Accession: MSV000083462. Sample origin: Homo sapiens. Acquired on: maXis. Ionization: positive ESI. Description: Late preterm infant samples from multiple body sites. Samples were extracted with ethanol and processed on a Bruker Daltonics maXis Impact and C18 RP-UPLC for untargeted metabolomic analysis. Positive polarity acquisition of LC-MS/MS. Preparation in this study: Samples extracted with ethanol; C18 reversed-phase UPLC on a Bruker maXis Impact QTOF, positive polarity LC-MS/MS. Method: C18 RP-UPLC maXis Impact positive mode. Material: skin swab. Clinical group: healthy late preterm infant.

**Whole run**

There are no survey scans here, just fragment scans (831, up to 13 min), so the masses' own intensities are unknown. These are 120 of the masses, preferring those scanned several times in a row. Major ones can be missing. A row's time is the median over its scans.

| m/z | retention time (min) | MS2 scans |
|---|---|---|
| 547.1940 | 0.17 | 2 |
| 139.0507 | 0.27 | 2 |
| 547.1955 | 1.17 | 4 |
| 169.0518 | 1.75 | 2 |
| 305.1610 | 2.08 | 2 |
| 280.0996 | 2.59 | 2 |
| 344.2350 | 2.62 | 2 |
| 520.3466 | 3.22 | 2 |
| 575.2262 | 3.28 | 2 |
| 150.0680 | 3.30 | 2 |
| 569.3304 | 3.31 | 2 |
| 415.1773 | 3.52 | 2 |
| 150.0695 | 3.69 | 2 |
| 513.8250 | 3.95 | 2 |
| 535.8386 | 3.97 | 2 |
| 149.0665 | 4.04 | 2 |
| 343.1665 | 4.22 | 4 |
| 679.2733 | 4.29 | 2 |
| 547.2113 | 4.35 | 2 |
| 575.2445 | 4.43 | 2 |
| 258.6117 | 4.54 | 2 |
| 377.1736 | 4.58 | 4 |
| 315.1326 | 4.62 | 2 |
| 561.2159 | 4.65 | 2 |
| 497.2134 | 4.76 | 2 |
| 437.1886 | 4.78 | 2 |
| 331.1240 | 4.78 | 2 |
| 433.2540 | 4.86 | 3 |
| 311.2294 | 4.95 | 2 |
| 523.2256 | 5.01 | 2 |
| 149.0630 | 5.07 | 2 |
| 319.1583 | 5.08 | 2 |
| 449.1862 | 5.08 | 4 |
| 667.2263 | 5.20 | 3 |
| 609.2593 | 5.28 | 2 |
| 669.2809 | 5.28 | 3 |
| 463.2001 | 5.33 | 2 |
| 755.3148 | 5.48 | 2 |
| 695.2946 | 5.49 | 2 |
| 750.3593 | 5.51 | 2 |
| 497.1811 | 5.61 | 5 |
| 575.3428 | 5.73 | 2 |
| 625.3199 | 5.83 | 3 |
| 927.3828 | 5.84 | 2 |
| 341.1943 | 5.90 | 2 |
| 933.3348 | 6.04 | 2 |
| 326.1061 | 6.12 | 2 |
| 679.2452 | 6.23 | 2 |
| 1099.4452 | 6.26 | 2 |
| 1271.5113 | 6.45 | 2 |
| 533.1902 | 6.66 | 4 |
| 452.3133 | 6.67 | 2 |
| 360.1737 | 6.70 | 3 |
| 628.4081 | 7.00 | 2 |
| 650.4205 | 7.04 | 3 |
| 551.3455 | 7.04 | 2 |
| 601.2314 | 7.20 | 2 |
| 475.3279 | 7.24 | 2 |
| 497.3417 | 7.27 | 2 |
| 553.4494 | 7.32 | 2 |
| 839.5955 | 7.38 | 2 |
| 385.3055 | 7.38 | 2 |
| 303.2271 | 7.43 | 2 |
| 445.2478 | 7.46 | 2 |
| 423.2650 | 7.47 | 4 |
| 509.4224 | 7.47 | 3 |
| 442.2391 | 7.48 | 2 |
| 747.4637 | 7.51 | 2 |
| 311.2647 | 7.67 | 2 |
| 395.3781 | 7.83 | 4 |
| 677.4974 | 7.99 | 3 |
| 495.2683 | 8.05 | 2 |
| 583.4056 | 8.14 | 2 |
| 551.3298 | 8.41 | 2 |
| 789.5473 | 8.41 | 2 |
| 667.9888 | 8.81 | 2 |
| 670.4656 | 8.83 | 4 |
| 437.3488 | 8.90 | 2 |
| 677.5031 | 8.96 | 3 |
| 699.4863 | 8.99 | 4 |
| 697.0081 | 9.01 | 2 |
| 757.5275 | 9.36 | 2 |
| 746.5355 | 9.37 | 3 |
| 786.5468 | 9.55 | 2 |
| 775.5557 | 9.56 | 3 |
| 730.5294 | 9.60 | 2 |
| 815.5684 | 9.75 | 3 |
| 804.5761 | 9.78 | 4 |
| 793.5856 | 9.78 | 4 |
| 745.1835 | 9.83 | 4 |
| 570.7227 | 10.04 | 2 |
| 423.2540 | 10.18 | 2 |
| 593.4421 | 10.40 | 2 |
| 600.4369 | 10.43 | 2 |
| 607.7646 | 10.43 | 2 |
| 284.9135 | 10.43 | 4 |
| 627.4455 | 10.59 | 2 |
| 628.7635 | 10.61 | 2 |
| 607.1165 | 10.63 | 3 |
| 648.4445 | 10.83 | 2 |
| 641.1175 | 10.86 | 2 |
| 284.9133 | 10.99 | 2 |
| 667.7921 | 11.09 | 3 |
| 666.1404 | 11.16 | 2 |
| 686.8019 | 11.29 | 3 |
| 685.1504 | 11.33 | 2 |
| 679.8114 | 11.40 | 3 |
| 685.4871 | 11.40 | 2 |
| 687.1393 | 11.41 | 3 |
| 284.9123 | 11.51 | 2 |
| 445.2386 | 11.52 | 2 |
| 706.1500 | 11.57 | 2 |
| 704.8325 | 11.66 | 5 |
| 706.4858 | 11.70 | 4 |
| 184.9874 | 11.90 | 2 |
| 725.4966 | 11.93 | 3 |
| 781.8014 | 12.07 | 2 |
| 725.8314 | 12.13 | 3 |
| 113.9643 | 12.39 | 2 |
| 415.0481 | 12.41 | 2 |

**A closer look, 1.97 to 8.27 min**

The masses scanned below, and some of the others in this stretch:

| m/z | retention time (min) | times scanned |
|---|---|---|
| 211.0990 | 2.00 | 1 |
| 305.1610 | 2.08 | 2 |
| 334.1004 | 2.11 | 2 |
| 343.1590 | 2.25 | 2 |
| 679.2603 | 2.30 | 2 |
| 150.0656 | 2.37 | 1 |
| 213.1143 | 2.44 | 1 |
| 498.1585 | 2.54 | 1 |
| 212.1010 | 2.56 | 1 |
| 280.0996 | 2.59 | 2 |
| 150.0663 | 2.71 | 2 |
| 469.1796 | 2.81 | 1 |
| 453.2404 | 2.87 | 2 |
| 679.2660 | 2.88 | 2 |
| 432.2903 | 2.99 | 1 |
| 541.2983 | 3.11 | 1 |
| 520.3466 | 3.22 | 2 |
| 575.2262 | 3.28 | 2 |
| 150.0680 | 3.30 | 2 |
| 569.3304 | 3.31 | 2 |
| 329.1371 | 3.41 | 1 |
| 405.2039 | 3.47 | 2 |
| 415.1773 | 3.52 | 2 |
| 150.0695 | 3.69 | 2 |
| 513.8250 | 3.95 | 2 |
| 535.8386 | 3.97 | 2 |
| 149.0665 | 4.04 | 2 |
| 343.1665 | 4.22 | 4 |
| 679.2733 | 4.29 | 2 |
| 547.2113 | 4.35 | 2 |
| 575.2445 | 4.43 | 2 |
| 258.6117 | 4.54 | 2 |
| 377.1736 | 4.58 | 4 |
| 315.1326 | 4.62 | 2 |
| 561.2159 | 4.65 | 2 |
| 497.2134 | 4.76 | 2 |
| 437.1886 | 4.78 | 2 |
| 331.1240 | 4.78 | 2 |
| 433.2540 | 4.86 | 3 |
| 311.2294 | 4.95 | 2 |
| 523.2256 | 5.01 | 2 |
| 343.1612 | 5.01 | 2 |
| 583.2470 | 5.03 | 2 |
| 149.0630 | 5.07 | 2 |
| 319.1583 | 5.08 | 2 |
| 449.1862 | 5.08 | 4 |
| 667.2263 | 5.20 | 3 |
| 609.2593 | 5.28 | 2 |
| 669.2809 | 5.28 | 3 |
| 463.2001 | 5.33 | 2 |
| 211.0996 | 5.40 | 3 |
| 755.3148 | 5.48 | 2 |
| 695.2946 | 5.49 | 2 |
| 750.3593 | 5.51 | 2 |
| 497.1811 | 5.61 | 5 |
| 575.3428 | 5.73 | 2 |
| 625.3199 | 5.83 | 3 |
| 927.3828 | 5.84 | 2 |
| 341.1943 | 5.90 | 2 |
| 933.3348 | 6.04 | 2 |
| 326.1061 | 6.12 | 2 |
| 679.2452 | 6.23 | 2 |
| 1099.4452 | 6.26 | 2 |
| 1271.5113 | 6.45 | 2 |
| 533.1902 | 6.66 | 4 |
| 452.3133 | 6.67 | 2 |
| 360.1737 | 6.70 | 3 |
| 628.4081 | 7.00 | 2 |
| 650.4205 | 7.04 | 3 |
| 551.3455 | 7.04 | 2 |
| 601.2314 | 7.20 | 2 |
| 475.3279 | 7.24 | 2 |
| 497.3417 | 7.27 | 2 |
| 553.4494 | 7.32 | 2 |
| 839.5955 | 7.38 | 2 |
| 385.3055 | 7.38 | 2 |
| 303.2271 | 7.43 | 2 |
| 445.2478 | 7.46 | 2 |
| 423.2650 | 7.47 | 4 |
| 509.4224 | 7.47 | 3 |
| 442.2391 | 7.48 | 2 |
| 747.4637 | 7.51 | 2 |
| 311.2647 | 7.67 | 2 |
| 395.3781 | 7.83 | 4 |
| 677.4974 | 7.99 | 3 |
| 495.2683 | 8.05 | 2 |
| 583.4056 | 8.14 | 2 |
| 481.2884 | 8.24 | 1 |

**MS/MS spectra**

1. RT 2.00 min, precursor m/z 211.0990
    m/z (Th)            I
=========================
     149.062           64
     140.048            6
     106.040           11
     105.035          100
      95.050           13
Likely 2-(2-Hydroxyethoxy)ethyl benzoate, O=C(OCCOCCO)c1ccccc1 (C11H14O4, [M+H]+). Class: Benzene and substituted derivatives.
Possible structures for C11H14O4 [M+H]+ (probability): 2-(2-Hydroxyethoxy)ethyl benzoate, O=C(OCCOCCO)c1ccccc1 (0.75); not listed (0.25)
Fragment ions: 95.050: C6H7O+; 105.035: C7H5O+ benzoyl

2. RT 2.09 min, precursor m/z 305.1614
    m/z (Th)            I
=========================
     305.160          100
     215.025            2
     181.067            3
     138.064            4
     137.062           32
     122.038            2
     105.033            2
Best ion formula, uncertain: C12H26NaO7+. This ion alone may not settle the call.

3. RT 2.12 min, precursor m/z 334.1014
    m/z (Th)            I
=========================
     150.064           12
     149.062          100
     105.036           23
Tentative formulas, best first: C16H17FN3O2S+, score 0.10.

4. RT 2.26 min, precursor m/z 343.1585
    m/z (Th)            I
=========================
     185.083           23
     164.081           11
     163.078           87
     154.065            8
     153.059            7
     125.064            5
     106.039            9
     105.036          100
Best ion formula, uncertain: C20H23O5+. This scan alone may not settle the call. Some main peaks are unassigned, so the spectrum may be mixed.

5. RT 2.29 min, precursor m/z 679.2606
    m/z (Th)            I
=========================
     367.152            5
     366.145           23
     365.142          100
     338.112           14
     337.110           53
Tentative formulas, best first: C33H43O15+, score 0.40.

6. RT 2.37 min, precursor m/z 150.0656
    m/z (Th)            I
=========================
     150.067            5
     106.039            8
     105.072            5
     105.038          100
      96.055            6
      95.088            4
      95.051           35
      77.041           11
Best ion formula, uncertain: C7H8N3O+. This scan alone may not settle the call. Some main peaks are unassigned, so the spectrum may be mixed.

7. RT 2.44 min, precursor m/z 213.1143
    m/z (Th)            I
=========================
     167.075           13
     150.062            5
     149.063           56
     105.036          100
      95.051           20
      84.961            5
C11H17O4+; most likely C11H16O4 as [M+H]+. No structure assigned. This scan alone may not settle the call.
Possible structures for C11H16O4 [M+H]+ (probability): 4-(3-hydroxypropyl)-2,6-dimethoxyphenol, COc1cc(CCCO)cc(OC)c1O (0.10); 2-[2-hydroxyethoxy(phenyl)methoxy]ethanol, OCCOC(OCCO)c1ccccc1 (0.03); not listed (0.87)
Fragment ions: 95.051: C6H7O+; 105.036: C7H5O+

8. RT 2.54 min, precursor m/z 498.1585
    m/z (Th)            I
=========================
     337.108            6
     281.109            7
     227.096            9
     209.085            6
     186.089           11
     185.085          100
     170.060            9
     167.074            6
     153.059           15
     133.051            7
Best ion formula, uncertain: C19H29N3NaO9S+. This ion alone may not settle the call.
Fragment ions: 133.051: C5H9O4+; 153.059: C5H13O3S+; 167.074: C6H15O3S+; 209.085: C8H17O4S+; 227.096: C8H19O5S+

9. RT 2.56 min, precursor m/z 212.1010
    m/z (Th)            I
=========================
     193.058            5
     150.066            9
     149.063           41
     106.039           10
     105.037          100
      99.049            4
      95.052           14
Best ion formula, uncertain: C11H15O4+. What was isolated is the M+1 isotope of that ion.

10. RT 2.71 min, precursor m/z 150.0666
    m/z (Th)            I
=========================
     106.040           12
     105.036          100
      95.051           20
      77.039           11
C7H8N3O+; most likely C7H7N3O as [M+H]+. No structure assigned. Some main peaks are unassigned, so the spectrum may be mixed.

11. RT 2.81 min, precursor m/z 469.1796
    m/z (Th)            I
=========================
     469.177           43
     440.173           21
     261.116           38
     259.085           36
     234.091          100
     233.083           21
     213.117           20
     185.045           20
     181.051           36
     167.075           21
Tentative formulas, best first: C25H29N2O5S+, score 0.10.

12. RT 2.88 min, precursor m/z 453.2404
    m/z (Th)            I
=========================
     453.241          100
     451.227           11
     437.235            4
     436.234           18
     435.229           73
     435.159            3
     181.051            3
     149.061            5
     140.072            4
Tentative formulas, best first: C26H33N2O5+, score 0.60. If right, neutral C26H32N2O5, [M+H]+. Under C26H33N2O5+: fragments: 435.229 C26H31N2O4+, 181.051 C9H9O4+, 149.061 C9H9O2+, 140.072 C7H10NO2+. Losses from the precursor: H2O to 435.229.

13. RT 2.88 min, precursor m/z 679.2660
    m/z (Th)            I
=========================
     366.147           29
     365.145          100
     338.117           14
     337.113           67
Tentative formulas, best first: C33H43O15+, score 0.15.

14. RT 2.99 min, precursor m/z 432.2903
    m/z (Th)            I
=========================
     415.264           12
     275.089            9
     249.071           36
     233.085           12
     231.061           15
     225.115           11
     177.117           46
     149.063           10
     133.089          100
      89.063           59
Best ion formula, uncertain: C24H38N3O4+. This scan alone may not settle the call.
Fragment ions: 415.264: C24H35N2O4+ (loss of NH3)

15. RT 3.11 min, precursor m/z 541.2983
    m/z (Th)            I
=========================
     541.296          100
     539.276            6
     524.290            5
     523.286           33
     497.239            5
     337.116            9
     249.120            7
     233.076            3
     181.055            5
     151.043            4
Tentative formulas, best first: C23H45N2O12+, score 0.20. Losses from the precursor: H2O to 523.286.

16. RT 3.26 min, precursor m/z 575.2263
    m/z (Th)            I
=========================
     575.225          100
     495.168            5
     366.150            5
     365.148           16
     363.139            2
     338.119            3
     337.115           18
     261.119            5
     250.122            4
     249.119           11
Best ion formula, uncertain: C31H36NaO9+. This scan alone may not settle the call.

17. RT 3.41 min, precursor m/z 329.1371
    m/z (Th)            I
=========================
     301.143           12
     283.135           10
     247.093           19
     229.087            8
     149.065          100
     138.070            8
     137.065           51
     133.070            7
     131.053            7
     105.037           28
Best ion formula, uncertain: C19H21O5+. This scan alone may not settle the call. Some main peaks are unassigned, so the spectrum may be mixed.

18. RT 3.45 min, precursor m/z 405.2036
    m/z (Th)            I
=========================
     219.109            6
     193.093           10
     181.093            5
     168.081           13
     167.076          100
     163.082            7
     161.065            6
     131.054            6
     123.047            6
Best ion formula, uncertain: C21H29N2O6+. This ion alone may not settle the call. Some main peaks are unassigned, so the spectrum may be mixed.

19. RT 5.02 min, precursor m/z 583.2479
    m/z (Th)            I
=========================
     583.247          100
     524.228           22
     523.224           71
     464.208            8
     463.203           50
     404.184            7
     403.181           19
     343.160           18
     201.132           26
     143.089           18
Losses from the precursor: C2H4O2 to 523.224, C6H12O6 to 403.181.

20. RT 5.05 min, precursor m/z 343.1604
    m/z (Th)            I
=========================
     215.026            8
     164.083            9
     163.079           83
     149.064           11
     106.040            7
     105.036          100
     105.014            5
Best ion formula, uncertain: C20H24ClN2O+. This scan alone may not settle the call. Some main peaks are unassigned, so the spectrum may be mixed.

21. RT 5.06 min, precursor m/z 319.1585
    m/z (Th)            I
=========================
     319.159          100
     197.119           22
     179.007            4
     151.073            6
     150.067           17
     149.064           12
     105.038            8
Tentative formulas, best first: C16H23N4OS+, score 0.10.

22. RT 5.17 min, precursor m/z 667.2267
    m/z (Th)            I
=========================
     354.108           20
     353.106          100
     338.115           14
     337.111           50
Tentative formulas, best first: C35H36N2NaO10+, score 0.13.

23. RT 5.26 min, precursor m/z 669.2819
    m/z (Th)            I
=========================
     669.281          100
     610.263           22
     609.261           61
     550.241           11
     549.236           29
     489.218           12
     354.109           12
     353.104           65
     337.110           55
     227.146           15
Best ion formula, uncertain: C30H46NaO15+.
Fragment ions: 489.218: C19H37O14+; 609.261: C30H41O13+; 669.281: precursor

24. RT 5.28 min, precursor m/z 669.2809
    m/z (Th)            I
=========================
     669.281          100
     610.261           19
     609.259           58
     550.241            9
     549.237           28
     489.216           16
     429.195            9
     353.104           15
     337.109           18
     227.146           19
Best ion formula, uncertain: C30H46NaO15+. This scan alone may not settle the call.
Fragment ions: 429.195: C17H33O12+; 669.281: precursor

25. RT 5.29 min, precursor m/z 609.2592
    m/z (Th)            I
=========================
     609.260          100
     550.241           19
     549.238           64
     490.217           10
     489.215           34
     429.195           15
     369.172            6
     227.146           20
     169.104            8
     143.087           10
C28H42NaO13+; most likely C28H42O13 as [M+Na]+. No structure assigned. This scan alone may not settle the call.
Fragment ions: 143.087: C11H11+; 227.146: C16H19O+; 429.195: C17H33O12+; 609.260: precursor

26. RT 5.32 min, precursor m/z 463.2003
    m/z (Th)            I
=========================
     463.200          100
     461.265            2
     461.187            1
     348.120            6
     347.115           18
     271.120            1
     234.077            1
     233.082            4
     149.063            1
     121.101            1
Best ion formula, uncertain: C22H32NaO9+. This scan alone may not settle the call.

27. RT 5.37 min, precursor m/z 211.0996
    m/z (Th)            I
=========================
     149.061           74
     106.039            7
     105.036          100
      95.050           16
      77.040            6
Tentative formulas, best first: C8H19O4S+, score 0.10.

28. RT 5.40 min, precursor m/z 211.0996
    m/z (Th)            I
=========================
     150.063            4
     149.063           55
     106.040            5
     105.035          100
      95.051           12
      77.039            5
Tentative formulas, best first: C8H19O4S+, score 0.25. Fragments with one fitting formula: 95.051 C6H7O+.

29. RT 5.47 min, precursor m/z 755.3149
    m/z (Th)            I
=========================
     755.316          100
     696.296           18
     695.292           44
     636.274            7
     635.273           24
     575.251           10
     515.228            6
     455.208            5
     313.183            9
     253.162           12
Best ion formula, uncertain: C34H52NaO17+.

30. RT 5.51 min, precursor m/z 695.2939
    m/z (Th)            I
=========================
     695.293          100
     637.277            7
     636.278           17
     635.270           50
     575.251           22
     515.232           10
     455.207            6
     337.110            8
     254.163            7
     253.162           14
Best ion formula, uncertain: C32H48NaO15+. This scan alone may not settle the call.
Fragment ions: 253.162: C18H21O+; 695.293: precursor

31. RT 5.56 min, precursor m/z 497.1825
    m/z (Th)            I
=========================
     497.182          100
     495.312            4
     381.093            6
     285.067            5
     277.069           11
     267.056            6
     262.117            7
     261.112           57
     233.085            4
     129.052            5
C25H30NaO9+; most likely C25H30O9 as [M+Na]+. No structure assigned. Class: Benzene and substituted derivatives. This scan alone may not settle the call.
Fragment ions: 129.052: C4H10NaO3+; 381.093: C19H18NaO7+; 497.182: precursor

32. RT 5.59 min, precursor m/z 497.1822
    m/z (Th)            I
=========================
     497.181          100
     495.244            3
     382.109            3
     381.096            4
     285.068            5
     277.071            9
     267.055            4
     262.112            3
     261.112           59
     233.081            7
C25H30NaO9+; most likely C25H30O9 as [M+Na]+. No structure assigned. Class: Benzene and substituted derivatives. This scan alone may not settle the call.
Fragment ions: 381.096: C19H18NaO7+; 497.181: precursor

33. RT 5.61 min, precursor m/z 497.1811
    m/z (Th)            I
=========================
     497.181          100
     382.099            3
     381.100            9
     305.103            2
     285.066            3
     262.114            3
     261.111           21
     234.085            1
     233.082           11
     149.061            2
C25H30NaO9+; most likely C25H30O9 as [M+Na]+. No structure assigned. Class: Benzene and substituted derivatives. This scan alone may not settle the call.
Fragment ions: 149.061: C9H9O2+; 233.082: C13H13O4+; 381.100: C19H18NaO7+; 497.181: precursor

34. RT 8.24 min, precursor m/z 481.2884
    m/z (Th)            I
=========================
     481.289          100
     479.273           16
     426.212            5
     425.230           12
Best ion formula, uncertain: C32H37N2O2+. This scan alone may not settle the call.

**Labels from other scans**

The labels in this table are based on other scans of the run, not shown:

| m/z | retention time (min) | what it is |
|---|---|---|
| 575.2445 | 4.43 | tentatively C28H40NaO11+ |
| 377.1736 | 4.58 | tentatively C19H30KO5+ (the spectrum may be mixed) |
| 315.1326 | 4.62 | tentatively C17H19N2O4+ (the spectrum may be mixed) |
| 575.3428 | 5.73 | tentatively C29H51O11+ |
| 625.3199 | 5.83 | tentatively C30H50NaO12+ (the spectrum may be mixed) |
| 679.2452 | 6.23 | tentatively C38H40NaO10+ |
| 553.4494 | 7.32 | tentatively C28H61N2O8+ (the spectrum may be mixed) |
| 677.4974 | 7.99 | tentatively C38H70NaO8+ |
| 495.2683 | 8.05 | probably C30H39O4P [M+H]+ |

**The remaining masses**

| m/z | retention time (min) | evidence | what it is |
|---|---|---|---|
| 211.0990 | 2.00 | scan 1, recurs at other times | likely 2-(2-Hydroxyethoxy)ethyl benzoate, C11H14O4 [M+H]+, usually a lab contaminant (perhaps background, or a peak's tail) |
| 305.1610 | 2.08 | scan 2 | tentatively C12H26NaO7+ |
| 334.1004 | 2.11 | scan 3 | unknown |
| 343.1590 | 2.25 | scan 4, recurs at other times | tentatively C20H23O5+ (the spectrum may be mixed) (perhaps background, or a peak's tail) |
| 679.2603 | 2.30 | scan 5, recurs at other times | unknown (perhaps background, or a peak's tail) |
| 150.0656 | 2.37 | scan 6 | tentatively C7H8N3O+ (the spectrum may be mixed) |
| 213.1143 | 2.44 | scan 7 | probably C11H16O4 [M+H]+ |
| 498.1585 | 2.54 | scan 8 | tentatively C19H29N3NaO9S+ |
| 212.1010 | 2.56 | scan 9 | perhaps an isotope peak of C11H15O4+ |
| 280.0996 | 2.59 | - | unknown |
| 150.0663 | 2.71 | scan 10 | probably C7H7N3O [M+H]+ (the spectrum may be mixed) |
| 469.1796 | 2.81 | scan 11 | unknown |
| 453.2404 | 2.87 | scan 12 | unknown |
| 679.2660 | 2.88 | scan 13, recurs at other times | unknown (perhaps background, or a peak's tail) |
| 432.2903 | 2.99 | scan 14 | tentatively C24H38N3O4+ |
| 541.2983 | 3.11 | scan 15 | unknown |
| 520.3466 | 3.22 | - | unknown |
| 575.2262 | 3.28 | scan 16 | tentatively C31H36NaO9+ |
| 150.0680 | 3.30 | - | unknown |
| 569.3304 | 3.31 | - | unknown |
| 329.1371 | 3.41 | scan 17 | tentatively C19H21O5+ (the spectrum may be mixed) |
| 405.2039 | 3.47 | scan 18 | tentatively C21H29N2O6+ (the spectrum may be mixed) |
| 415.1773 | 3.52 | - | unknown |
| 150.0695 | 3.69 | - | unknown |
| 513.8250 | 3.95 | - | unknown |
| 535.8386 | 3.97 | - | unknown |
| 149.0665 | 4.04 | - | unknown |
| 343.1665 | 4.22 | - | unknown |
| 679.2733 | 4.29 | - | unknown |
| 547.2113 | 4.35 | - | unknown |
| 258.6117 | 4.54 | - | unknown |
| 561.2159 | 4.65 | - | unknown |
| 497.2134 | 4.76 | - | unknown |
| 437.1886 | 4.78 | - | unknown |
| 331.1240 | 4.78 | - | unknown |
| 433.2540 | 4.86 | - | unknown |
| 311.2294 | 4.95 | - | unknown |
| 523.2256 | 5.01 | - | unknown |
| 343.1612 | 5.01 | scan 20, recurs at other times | tentatively C20H24ClN2O+ (the spectrum may be mixed) (perhaps background, or a peak's tail) |
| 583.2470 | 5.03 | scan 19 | unknown |
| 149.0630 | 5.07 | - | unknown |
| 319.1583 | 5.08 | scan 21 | unknown |
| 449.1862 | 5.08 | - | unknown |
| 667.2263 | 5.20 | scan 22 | unknown |
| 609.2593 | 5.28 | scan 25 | probably C28H42O13 [M+Na]+ |
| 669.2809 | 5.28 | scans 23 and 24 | tentatively C30H46NaO15+ |
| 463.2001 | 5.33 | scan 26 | tentatively C22H32NaO9+ |
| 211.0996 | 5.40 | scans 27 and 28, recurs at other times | unknown (perhaps background, or a peak's tail) |
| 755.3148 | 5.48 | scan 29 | tentatively C34H52NaO17+ |
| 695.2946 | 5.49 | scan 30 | tentatively C32H48NaO15+ |
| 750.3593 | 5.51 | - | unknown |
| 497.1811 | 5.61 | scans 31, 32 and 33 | probably C25H30O9 [M+Na]+ |
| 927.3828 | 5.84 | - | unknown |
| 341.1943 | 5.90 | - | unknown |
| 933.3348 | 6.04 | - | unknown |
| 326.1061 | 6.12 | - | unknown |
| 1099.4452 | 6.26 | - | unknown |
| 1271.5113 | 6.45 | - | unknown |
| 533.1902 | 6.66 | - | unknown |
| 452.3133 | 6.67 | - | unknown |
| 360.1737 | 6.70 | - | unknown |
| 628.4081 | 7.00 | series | probably an ethoxylated polymer, one of a series with steps of C2H4O |
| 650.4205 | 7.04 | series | probably an ethoxylated polymer, one of a series with steps of C2H4O |
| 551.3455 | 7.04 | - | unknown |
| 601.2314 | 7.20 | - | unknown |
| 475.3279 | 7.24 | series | probably an ethoxylated polymer, one of a series with steps of C2H4O |
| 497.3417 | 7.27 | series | probably an ethoxylated polymer, one of a series with steps of C2H4O |
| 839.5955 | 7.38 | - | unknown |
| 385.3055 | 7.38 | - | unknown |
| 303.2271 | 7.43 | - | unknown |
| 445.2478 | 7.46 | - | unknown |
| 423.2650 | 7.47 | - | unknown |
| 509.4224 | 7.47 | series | probably an ethoxylated polymer, one of a series with steps of C2H4O |
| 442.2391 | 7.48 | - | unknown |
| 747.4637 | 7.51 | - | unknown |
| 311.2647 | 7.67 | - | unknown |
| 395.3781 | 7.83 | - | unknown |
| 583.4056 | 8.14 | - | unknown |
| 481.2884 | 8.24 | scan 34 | tentatively C32H37N2O2+ |